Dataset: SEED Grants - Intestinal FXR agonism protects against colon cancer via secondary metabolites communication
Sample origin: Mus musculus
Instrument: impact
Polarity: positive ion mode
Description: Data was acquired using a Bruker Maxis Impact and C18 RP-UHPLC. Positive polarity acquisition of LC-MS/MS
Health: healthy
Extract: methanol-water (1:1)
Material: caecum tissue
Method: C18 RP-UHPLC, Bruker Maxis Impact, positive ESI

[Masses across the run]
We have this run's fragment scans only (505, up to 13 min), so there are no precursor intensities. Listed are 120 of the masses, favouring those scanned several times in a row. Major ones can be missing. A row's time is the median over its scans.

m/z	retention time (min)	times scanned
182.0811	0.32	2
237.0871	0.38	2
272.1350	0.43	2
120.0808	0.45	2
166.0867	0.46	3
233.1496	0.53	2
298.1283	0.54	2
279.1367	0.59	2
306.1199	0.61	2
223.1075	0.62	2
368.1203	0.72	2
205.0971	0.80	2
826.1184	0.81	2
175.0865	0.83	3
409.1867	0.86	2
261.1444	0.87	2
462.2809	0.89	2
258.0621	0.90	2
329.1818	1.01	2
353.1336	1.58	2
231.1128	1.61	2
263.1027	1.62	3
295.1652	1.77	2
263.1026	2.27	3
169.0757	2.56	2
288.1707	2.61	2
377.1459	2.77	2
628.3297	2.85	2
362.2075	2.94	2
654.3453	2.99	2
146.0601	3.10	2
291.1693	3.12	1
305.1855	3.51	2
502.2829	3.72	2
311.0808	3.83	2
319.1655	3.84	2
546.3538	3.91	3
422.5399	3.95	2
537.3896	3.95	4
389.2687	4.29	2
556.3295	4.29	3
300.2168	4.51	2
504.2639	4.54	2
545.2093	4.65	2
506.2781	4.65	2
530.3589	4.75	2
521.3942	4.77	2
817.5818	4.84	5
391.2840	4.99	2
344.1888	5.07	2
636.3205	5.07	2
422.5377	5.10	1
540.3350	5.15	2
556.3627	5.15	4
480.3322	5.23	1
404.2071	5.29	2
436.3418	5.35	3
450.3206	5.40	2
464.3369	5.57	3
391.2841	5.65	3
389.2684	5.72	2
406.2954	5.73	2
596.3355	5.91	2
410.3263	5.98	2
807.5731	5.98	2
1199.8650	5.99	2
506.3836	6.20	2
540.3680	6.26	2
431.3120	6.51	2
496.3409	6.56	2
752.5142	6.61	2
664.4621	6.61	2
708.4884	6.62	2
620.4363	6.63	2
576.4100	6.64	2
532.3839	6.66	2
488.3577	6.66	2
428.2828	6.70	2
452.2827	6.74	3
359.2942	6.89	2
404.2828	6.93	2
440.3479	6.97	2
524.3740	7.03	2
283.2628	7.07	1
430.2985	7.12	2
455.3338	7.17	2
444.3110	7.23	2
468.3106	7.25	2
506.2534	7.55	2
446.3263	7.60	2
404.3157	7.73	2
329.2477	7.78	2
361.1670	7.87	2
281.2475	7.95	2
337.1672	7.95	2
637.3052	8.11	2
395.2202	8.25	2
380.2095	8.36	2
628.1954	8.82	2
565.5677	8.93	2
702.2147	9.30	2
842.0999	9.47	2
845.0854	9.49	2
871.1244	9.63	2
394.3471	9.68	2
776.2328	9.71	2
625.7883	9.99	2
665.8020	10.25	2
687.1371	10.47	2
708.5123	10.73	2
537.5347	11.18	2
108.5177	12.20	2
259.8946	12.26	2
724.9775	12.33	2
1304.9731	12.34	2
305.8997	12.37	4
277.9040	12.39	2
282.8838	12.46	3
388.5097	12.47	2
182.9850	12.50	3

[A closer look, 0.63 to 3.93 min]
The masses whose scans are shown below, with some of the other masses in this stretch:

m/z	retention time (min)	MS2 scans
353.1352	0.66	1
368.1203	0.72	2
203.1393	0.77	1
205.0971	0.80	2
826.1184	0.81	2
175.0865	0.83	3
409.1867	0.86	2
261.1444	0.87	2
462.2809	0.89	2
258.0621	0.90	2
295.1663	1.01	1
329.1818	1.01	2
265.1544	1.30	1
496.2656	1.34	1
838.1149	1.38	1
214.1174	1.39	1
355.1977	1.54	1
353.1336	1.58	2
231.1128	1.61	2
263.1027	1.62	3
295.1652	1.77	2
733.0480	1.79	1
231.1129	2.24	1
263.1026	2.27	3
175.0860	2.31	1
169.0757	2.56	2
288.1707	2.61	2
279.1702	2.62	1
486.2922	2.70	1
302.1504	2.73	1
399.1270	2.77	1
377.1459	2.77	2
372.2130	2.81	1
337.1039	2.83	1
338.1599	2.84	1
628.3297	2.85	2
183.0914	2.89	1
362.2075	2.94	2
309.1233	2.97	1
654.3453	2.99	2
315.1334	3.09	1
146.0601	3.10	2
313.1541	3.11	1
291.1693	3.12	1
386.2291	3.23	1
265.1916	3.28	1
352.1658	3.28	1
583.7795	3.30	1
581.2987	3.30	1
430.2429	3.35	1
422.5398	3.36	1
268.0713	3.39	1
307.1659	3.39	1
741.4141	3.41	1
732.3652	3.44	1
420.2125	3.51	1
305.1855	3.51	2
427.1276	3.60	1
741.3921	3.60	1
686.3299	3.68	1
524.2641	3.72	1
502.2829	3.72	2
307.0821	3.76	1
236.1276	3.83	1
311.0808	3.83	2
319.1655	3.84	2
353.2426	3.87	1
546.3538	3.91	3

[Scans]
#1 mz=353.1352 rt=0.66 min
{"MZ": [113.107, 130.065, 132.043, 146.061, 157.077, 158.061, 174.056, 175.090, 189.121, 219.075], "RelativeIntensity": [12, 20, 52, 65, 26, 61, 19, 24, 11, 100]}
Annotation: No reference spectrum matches. Formula: undetermined. Low-mass fragments fit 130.065 C9H8N+, 113.107 C6H13N2+. Often a marker: 130.065 (indole methylene); isomers are possible.

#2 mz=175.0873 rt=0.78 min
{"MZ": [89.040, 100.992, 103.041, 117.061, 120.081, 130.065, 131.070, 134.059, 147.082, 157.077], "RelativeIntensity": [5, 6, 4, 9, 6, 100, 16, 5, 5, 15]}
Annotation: C10H11N2O+; most likely C10H10N2O as [M+H]+. No structure assigned. A better scan would help confirm this.
Chance of each structure for C10H10N2O [M+H]+: 2-amino-1-(1H-indol-3-yl)ethanone, NCC(=O)c1c[nH]c2ccccc12 14% | not listed 86%
Assigned peaks: 120.081 C8H10N+ (loss of C2HNO) | 130.065 C9H8N+ (loss of CH3NO) | 157.077 C10H9N2+ (loss of H2O)

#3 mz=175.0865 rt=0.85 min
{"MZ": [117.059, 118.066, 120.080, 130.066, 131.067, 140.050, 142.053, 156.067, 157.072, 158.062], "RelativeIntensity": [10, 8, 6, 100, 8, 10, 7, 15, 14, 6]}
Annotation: C10H11N2O+; most likely C10H10N2O as [M+H]+. No structure assigned. A better scan would help confirm this.
Chance of each structure for C10H10N2O [M+H]+: 2-amino-1-(1H-indol-3-yl)ethanone, NCC(=O)c1c[nH]c2ccccc12 31% | not listed 69%
Assigned peaks: 118.066 C8H8N+ (loss of C2H3NO) | 120.080 C8H10N+ (loss of C2HNO) | 130.066 C9H8N+ (loss of CH3NO) | 140.050 C10H6N+ (loss of H2O + NH3)

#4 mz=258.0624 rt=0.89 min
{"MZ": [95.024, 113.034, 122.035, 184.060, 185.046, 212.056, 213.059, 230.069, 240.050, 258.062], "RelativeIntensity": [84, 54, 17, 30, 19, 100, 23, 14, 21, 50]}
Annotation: Ion formula probably C11H8N5O3+.
Assigned peaks: 95.024 C4H3N2O+ (loss of C7H5N3O2) | 122.035 C5H4N3O+ (loss of C6H4N2O2) | 185.046 C9H5N4O+ (loss of C2H3NO2) | 212.056 C10H6N5O+ (loss of CH2O2) | 258.062 C11H8N5O3+ (precursor)

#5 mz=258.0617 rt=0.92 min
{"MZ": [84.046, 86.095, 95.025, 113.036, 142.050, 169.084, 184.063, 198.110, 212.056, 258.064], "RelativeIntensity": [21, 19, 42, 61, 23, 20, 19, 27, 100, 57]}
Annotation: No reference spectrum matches. Formula: undetermined. Precursor loses CH2O2 to 212.056. Low-mass fragments fit 142.050 C6H8NO3+.

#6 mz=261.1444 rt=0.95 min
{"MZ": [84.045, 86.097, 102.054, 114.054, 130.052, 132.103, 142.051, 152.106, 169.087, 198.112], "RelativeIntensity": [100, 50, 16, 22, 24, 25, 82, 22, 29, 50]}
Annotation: C11H21N2O5+; most likely C11H20N2O5 as [M+H]+. No structure assigned. Class: Carboxylic acids and derivatives. A better scan would help confirm this.
Chance of each structure for C11H20N2O5 [M+H]+: gamma-Glutamylleucine, CC(C)CC(NC(=O)CCC(N)C(=O)O)C(=O)O 14% | gamma-Glu-Ile, CCC(C)C(NC(=O)CCC(N)C(=O)O)C(=O)O 14% | not listed 72%
Assigned peaks: 84.045 C4H6NO+ (loss of C7H15NO4) | 86.097 C5H12N+ (loss of C6H9NO5) | 102.054 C4H8NO2+ (loss of C7H13NO3) | 130.052 C8H6N2+• | 132.103 C6H14NO2+ (loss of C5H7NO3) | 152.106 C9H14NO+ (loss of C2H7NO4) | 169.087 C9H13O3+ (loss of C2H8N2O2) | 198.112 C10H16NO3+ (loss of CH5NO2)

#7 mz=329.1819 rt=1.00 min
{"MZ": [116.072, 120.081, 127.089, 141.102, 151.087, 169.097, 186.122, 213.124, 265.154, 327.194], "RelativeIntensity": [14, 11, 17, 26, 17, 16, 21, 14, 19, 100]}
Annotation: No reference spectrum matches. Formula: undetermined. Low-mass fragments fit 151.087 C8H11N2O+, 120.081 C8H10N+.

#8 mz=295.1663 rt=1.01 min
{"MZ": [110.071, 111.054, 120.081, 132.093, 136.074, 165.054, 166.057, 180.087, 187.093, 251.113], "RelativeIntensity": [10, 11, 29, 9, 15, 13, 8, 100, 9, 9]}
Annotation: Ion formula probably C15H23N2O4+. A better scan would help confirm this. Some main peaks are unassigned, so the spectrum may be mixed.

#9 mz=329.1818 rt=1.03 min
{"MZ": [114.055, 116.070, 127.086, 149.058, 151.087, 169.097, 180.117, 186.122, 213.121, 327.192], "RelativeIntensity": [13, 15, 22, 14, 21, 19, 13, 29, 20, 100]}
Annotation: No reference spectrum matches. Formula: undetermined. Low-mass fragments fit 151.087 C8H11N2O+, 127.086 C6H11N2O+, 114.055 C5H8NO2+.

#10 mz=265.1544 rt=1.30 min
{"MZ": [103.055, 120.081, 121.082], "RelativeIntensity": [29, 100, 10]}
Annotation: C14H21N2O3+; most likely C14H20N2O3 as [M+H]+. No structure assigned. A better scan would help confirm this.
Assigned peaks: 103.055 C8H7+ (loss of C6H14N2O3) | 120.081 C8H10N+ (loss of C6H11NO3)

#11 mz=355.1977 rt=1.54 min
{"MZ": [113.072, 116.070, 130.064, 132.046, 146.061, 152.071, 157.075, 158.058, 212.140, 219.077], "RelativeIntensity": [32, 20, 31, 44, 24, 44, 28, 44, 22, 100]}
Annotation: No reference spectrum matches. Formula: undetermined. Low-mass fragments fit 152.071 C8H10NO2+.

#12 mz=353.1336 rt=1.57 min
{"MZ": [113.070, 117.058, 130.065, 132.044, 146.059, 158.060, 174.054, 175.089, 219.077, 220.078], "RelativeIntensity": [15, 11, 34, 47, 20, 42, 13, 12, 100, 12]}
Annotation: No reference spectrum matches. Formula: undetermined. Low-mass fragments fit 130.065 C9H8N+. Often a marker: 130.065 (indole methylene); isomers are possible.

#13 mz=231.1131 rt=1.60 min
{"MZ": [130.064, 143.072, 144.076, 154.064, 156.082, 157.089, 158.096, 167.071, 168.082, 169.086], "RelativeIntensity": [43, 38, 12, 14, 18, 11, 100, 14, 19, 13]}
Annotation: Ion formula C13H15N2O2+; adduct and structure open. A better scan would help confirm this.

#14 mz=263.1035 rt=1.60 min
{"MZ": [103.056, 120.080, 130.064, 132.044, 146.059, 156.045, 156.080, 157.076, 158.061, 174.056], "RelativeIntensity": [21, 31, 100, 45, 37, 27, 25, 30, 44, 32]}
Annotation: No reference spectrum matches. Formula: undetermined. Low-mass fragments fit 157.076 C10H9N2+, 156.080 C11H10N+, 120.080 C8H10N+. Often a marker: 120.080 (phenylalanine immonium); isomers are possible.

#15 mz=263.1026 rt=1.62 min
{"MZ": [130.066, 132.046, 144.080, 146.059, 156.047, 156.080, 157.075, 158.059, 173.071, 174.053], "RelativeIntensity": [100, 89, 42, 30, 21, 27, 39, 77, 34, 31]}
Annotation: C13H15N2O4+; most likely C13H14N2O4 as [M+H]+. No structure assigned. A better scan would help confirm this.
Chance of each structure for C13H14N2O4 [M+H]+: CC(=O)N1C(C(=O)O)CC2(O)c3ccccc3NC12 24% | not listed 76%
Assigned peaks: 130.066 C9H8N+ (loss of C4H7NO4) | 144.080 C10H10N+ (loss of C3H5NO4) | 146.059 C9H8NO+ (loss of C4H7NO3) | 156.080 C11H10N+ (loss of C2H5NO4) | 158.059 C10H8NO+ (loss of C3H7NO3) | 173.071 C10H9N2O+ (loss of C3H6O3)

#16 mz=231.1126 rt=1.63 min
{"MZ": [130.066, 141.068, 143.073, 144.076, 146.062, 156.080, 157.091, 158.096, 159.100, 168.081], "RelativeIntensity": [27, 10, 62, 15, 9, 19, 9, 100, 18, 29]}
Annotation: Likely Tetrahydroharman-3-carboxylic acid, CC1NC(C(=O)O)Cc2c1[nH]c1ccccc21 (C13H14N2O2, [M+H]+). Class: Harmala alkaloids. A better scan would help confirm this.
Chance of each structure for C13H14N2O2 [M+H]+: Tetrahydroharman-3-carboxylic acid, CC1NC(C(=O)O)Cc2c1[nH]c1ccccc21 80% | not listed 20%
Assigned peaks: 130.066 C9H8N+ indolylmethyl (quinolinium) | 143.073 C10H9N+• | 156.080 C11H10N+ (loss of C2H5NO2) | 158.096 C11H12N+ (loss of C2H3NO2) | 168.081 C12H10N+ (loss of CH5NO2)

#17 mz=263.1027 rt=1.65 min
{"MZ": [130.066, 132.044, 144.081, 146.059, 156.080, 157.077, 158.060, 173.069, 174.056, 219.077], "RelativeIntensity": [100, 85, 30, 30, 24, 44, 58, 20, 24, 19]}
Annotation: Ion formula probably C13H15N2O4+. A better scan would help confirm this.
Chance of each structure for C13H14N2O4 [M+H]+: CC(=O)N1C(C(=O)O)CC2(O)c3ccccc3NC12 21% | not listed 79%
Assigned peaks: 130.066 C9H8N+ (loss of C4H7NO4) | 132.044 C8H6NO+ (loss of C5H9NO3) | 144.081 C10H10N+ (loss of C3H5NO4) | 156.080 C11H10N+ (loss of C2H5NO4) | 157.077 C10H9N2+ (loss of C3H6O4) | 158.060 C10H8NO+ (loss of C3H7NO3) | 174.056 C10H8NO2+ (loss of C3H7NO2) | 219.077 C11H11N2O3+ (loss of C2H4O)

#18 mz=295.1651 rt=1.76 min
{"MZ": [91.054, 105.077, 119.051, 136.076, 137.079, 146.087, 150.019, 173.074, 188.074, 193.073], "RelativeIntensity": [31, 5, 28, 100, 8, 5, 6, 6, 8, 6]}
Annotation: C15H23N2O4+; most likely C15H22N2O4 as [M+H]+. No structure assigned. Class: Carboxylic acids and derivatives. A better scan would help confirm this.
Assigned peaks: 91.054 C7H7+ | 136.076 C8H10NO+ (loss of C7H13NO3) | 150.019 C7H4NO3+ (loss of C8H19NO)

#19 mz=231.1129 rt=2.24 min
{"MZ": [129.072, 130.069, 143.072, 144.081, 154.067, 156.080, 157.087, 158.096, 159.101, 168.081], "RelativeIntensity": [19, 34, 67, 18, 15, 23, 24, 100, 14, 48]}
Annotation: Likely Tetrahydroharman-3-carboxylic acid, CC1NC(C(=O)O)Cc2c1[nH]c1ccccc21 (C13H14N2O2, [M+H]+). A better scan would help confirm this.
Chance of each structure for C13H14N2O2 [M+H]+: Tetrahydroharman-3-carboxylic acid, CC1NC(C(=O)O)Cc2c1[nH]c1ccccc21 80% | not listed 20%
Assigned peaks: 144.081 C10H10N+ (loss of C3H5NO2) | 156.080 C11H10N+ (loss of C2H5NO2) | 158.096 C11H12N+ (loss of C2H3NO2) | 168.081 C12H10N+ (loss of CH5NO2)

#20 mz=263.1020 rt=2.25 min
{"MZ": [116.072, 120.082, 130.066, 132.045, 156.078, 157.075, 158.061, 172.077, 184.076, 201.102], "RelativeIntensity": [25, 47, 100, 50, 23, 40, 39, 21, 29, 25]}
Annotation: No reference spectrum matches. Formula: undetermined.

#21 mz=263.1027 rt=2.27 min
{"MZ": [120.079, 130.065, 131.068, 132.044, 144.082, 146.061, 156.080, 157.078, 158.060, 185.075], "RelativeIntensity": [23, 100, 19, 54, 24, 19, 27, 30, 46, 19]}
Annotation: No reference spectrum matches. Formula: undetermined. Low-mass fragments fit 156.080 C11H10N+, 130.065 C9H8N+. Often a marker: 130.065 (indole methylene); isomers are possible.

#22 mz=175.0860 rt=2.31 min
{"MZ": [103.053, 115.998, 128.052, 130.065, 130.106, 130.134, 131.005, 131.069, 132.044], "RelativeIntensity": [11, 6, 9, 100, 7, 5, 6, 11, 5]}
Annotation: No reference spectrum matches. Formula candidates: C10H11N2O+ 0.39. Precursor loses CH3NO to 130.065. Low-mass fragments fit 130.065 C9H8N+. Often a marker: 130.065 (indole methylene); isomers are possible.

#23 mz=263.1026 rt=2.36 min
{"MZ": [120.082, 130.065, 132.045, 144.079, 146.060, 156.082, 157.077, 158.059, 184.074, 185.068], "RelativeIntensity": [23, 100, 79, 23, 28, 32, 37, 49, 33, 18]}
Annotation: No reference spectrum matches. Formula candidates: C13H15N2O4+ 0.82. The first would be C13H14N2O4 as [M+H]+. If C13H15N2O4+: fragments: 158.059 C10H8NO+, 157.077 C10H9N2+, 146.060 C9H8NO+, 132.045 C8H6NO+, 130.065 C9H8N+.

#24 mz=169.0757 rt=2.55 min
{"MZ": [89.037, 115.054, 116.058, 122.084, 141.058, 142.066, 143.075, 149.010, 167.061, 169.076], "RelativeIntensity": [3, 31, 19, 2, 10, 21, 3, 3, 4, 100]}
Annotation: Ion formula C11H9N2+; adduct and structure open. A better scan would help confirm this.

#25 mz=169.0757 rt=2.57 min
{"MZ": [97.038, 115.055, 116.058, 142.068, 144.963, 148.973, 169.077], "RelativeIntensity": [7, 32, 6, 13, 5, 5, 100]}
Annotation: Ion formula C11H9N2+; adduct and structure open. A better scan would help confirm this.

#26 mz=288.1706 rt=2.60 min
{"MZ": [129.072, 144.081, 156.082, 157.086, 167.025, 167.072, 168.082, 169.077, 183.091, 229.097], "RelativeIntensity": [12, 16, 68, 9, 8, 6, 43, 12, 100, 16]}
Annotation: C16H22N3O2+; most likely C16H21N3O2 as [M+H]+. No structure assigned. A better scan would help confirm this.
Assigned peaks: 144.081 C10H10N+ (loss of C6H12N2O2) | 156.082 C11H10N+ (loss of C5H12N2O2) | 169.077 C11H9N2+ (loss of C5H13NO2) | 183.091 C12H11N2+ (loss of C4H11NO2) | 229.097 C13H13N2O2+ (loss of C3H9N)

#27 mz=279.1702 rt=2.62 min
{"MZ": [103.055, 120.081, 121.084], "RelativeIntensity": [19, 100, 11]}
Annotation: [M+H]+ of C15H22N2O3; a weak lead is 2-[[(2S)-2-amino-3-phenylpropanoyl]amino]hexanoic acid, CCCCC(NC(=O)C(N)Cc1ccccc1)C(=O)O or something close to it. Class: Carboxylic acids and derivatives.
Assigned peaks: 103.055 C8H7+ (loss of C7H16N2O3) | 120.081 C8H10N+ (loss of C7H13NO3)

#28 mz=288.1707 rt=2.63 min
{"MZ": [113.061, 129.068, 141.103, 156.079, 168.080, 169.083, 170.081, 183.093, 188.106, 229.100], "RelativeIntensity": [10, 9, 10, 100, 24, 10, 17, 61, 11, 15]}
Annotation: Ion formula probably C16H22N3O2+. A better scan would help confirm this. Some main peaks are unassigned, so the spectrum may be mixed.

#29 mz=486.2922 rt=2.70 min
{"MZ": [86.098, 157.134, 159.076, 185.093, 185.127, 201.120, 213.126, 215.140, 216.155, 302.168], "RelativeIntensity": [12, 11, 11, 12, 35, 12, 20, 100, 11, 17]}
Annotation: Ion formula probably C22H40N5O7+. A better scan would help confirm this.

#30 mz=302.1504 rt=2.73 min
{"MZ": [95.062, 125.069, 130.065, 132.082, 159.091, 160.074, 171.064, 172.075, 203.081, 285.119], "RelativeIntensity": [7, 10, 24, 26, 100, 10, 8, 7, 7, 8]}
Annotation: C16H20N3O3+; most likely C16H19N3O3 as [M+H]+. No structure assigned.
Chance of each structure for C16H19N3O3 [M+H]+: trp-pro, NC(Cc1c[nH]c2ccccc12)C(=O)N1CCCC1C(=O)O 22% | not listed 78%
Assigned peaks: 130.065 C9H8N+ (loss of C7H12N2O3) | 132.082 C9H10N+ (loss of C7H10N2O3) | 159.091 C10H11N2+ (loss of C6H9NO3) | 172.075 C11H10NO+ (loss of C5H10N2O2) | 203.081 C11H11N2O2+ (loss of C5H9NO)

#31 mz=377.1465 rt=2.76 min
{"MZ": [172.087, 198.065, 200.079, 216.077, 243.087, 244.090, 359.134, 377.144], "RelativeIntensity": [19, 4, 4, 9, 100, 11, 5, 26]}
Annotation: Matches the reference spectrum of Riboflavin. Formula C17H20N4O6, ion [M+H]+, structure Cc1cc2nc3c(=O)[nH]c(=O)nc-3n(CC(O)C(O)C(O)CO)c2cc1C. Class: Organoheterocyclic compounds > Pteridines and derivatives.
Assigned peaks: 172.087 C10H10N3+ | 243.087 C12H11N4O2+ (*n1c2nc(=O)[nH]c(=O)c-2nc2cc(C)c(C)cc21) | 359.134 C17H19N4O5+ (loss of H2O) | 377.144 C17H21N4O6+ (precursor)

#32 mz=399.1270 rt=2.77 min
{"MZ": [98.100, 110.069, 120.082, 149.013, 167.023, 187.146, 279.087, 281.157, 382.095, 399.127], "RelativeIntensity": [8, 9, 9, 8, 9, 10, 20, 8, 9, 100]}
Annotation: Comes out with scan 31, and together they fit one molecule, C17H20N4O6, as [M+H]+ there and [M+Na]+ here. The ion is then C17H20N4NaO6+.

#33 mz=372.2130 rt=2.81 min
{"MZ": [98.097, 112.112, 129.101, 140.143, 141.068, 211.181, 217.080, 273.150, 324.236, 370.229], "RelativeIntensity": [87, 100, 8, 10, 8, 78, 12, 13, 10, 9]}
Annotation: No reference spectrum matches. Formula: undetermined. Low-mass fragments fit 140.143 C9H18N+, 112.112 C7H14N+.

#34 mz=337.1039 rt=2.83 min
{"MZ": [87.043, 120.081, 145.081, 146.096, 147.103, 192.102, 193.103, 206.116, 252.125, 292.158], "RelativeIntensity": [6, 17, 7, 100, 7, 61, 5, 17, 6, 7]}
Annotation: Ion formula probably C16H21N2O2S2+.
Assigned peaks: 120.081 C8H10N+ | 146.096 C10H12N+ (loss of C6H9NO2S2) | 192.102 C11H14NO2+ (loss of C5H7NS2)

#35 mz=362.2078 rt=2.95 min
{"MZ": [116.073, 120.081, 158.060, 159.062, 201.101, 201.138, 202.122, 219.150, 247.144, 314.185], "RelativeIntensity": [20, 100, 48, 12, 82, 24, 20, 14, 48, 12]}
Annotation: C19H28N3O4+; most likely C19H27N3O4 as [M+H]+. No structure assigned. A better scan would help confirm this.
Chance of each structure for C19H27N3O4 [M+H]+: Val-Phe-Pro, CC(C)C(N)C(=O)NC(Cc1ccccc1)C(=O)N1CCCC1C(=O)O 28% | Phe-Val-Pro, CC(C)C(NC(=O)C(N)Cc1ccccc1)C(=O)N1CCCC1C(=O)O 19% | CCCC(N)C(=O)NC(Cc1ccccc1)C(=O)N1CCCC1C(=O)O (in silico) 4% | not listed 49%
Assigned peaks: 120.081 C8H10N+ | 158.060 C10H8NO+ | 201.101 C12H13N2O+ (loss of C7H15NO3) | 201.138 C13H17N2+ (loss of C6H11NO4) | 202.122 C13H16NO+ (loss of C6H12N2O3) | 219.150 C13H19N2O+ (loss of C6H9NO3) | 247.144 C14H19N2O2+ (loss of C5H9NO2)

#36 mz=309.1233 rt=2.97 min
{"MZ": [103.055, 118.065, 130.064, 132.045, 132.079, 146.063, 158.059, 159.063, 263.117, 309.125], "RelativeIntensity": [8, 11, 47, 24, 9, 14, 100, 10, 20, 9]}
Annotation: Ion formula probably C18H17N2O3+. A better scan would help confirm this.

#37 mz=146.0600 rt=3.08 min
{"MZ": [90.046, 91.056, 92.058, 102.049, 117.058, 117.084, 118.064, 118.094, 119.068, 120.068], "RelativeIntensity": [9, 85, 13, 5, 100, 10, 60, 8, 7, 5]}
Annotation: Ion formula C9H8NO+; adduct and structure open. Class: Indoles and derivatives. A better scan would help confirm this.
Assigned peaks: 117.058 C8H7N+• | 118.064 C8H8N+ (loss of CO)

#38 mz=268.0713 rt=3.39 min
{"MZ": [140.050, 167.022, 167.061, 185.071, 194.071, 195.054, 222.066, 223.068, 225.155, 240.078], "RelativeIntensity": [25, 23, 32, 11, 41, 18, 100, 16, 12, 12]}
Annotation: C14H10N3O3+; most likely C14H9N3O3 as [M+H]+. No structure assigned.
Assigned peaks: 140.050 C10H6N+ (loss of C4H4N2O3) | 167.061 C11H7N2+ (loss of C3H3NO3) | 185.071 C11H9N2O+ (loss of C3HNO2) | 194.071 C12H8N3+ (loss of C2H2O3) | 222.066 C13H8N3O+ (loss of CH2O2) | 240.078 C13H10N3O2+ (loss of CO)

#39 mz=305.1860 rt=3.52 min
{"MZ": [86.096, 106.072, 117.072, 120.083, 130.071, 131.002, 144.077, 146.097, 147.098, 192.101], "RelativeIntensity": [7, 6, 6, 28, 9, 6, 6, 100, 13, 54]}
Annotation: C17H25N2O3+; most likely C17H24N2O3 as [M+H]+. No structure assigned. A better scan would help confirm this.
Assigned peaks: 86.096 C5H12N+ | 146.097 C10H12N+ (loss of C7H13NO3) | 192.101 C11H14NO2+ (loss of C6H11NO)

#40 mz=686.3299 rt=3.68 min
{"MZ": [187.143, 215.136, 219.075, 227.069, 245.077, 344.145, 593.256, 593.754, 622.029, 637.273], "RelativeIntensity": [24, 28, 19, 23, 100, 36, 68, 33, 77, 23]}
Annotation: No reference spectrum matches. Formula: undetermined.

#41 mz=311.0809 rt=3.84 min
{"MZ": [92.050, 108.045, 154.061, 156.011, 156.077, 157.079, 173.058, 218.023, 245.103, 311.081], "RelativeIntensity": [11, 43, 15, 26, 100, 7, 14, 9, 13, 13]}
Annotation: Likely Sulfadimethoxine, COc1cc(NS(=O)(=O)c2ccc(N)cc2)nc(OC)n1 (C12H14N4O4S, [M+H]+). Class: Benzene and substituted derivatives.
Chance of each structure for C12H14N4O4S [M+H]+: Sulfadimethoxine, COc1cc(NS(=O)(=O)c2ccc(N)cc2)nc(OC)n1 79% | sulphamoprine, COc1cc(OC)nc(NS(=O)(=O)c2ccc(N)cc2)n1 9% | Sulfadoxine, COc1ncnc(NS(=O)(=O)c2ccc(N)cc2)c1OC 5% | not listed 7%
Assigned peaks: 92.050 C6H6N+ (*c1ccc(N)cc1) | 108.045 C6H6NO+ | 154.061 C6H8N3O2+ (*Nc1cc(OC)nc(OC)n1) | 156.011 C6H6NO2S+ (*S(=O)(=O)c1ccc(N)cc1) | 156.077 C6H10N3O2+ (*Nc1cc(OC)nc(OC)n1) | 173.058 C9H7N3O+• | 218.023 C6H8N3O4S+ (*S(=O)(=O)Nc1cc(OC)nc(OC)n1) | 245.103 C12H13N4O2+ (loss of H2O2S) | 311.081 C12H15N4O4S+ (precursor)

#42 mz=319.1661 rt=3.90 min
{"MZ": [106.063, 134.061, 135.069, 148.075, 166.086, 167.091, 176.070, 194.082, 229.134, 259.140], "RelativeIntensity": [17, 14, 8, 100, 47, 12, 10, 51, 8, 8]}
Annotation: C17H23N2O4+; most likely C17H22N2O4 as [M+H]+. No structure assigned.
Assigned peaks: 148.075 C9H10NO+ (loss of C8H13NO3) | 166.086 C9H12NO2+ (loss of C8H11NO2) | 176.070 C10H10NO2+ (loss of C7H13NO2) | 194.082 C10H12NO3+ (loss of C7H11NO) | 229.134 C14H17N2O+ (loss of C3H6O3)

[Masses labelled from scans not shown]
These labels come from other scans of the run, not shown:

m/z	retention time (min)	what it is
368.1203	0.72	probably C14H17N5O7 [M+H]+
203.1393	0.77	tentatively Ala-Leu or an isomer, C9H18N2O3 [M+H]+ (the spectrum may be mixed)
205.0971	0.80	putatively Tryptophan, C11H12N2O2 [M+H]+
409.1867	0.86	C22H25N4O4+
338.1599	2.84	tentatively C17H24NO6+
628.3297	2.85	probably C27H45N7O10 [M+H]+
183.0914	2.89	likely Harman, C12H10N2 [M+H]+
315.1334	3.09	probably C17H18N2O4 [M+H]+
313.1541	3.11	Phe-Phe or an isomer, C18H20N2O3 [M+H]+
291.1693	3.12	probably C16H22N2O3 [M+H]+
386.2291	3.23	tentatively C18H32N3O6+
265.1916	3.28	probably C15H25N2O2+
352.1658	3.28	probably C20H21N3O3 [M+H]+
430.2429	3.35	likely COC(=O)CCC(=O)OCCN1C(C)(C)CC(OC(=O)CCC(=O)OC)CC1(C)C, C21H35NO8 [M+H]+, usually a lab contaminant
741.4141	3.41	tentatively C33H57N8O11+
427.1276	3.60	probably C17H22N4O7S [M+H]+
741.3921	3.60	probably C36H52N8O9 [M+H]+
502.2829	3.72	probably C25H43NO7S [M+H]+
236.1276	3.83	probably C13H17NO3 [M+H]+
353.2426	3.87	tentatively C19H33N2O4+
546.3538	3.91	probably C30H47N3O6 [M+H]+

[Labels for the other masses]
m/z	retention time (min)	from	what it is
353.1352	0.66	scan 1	unassigned
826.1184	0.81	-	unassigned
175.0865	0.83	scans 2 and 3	probably C10H10N2O [M+H]+
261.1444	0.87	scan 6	probably C11H20N2O5 [M+H]+
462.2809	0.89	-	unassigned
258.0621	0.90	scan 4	tentatively C11H8N5O3+
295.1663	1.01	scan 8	tentatively C15H23N2O4+ (the spectrum may be mixed)
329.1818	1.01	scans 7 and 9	unassigned
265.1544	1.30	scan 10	probably C14H20N2O3 [M+H]+
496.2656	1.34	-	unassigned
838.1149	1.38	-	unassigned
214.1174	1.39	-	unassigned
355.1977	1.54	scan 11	unassigned
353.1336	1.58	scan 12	unassigned
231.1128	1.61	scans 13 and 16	likely Tetrahydroharman-3-carboxylic acid, C13H14N2O2 [M+H]+
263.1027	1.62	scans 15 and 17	probably C13H14N2O4 [M+H]+
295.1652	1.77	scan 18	probably C15H22N2O4 [M+H]+
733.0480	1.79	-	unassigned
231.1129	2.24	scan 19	likely Tetrahydroharman-3-carboxylic acid, C13H14N2O2 [M+H]+
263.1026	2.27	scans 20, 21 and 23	unassigned
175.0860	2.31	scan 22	unassigned
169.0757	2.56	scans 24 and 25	probably C11H9N2+
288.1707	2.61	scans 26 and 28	probably C16H21N3O2 [M+H]+
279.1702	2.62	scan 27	tentatively 2-[[(2S)-2-amino-3-phenylpropanoyl]amino]hexanoic acid or an isomer, C15H22N2O3 [M+H]+
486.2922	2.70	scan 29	tentatively C22H40N5O7+
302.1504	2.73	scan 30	probably C16H19N3O3 [M+H]+
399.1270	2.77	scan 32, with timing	probably [M+Na]+ of the molecule that gives 377.1459 (putatively Riboflavin)
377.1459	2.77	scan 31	putatively Riboflavin, C17H20N4O6 [M+H]+
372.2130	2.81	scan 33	unassigned
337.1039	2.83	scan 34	tentatively C16H21N2O2S2+
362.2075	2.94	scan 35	probably C19H27N3O4 [M+H]+
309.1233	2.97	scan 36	tentatively C18H17N2O3+
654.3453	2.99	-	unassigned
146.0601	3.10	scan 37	probably C9H8NO+
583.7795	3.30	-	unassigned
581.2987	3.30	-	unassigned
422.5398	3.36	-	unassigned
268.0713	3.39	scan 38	probably C14H9N3O3 [M+H]+
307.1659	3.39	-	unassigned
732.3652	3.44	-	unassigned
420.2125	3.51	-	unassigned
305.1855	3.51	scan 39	probably C17H24N2O3 [M+H]+
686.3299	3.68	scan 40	unassigned
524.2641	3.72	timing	probably [M+Na]+ of the molecule that gives 502.2829 (C25H43NO7S)
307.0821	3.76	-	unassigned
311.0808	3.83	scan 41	likely Sulfadimethoxine, C12H14N4O4S [M+H]+, often an added standard
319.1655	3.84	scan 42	probably C17H22N2O4 [M+H]+

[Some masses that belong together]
- At 2.77 min, 2 masses probably come from one molecule, putatively Riboflavin (C17H20N4O6): 377.1459 [M+H]+ and 399.1270 [M+Na]+.
- At 3.72 min, 2 masses probably come from one molecule, C25H43NO7S: 502.2829 [M+H]+ and 524.2641 [M+Na]+.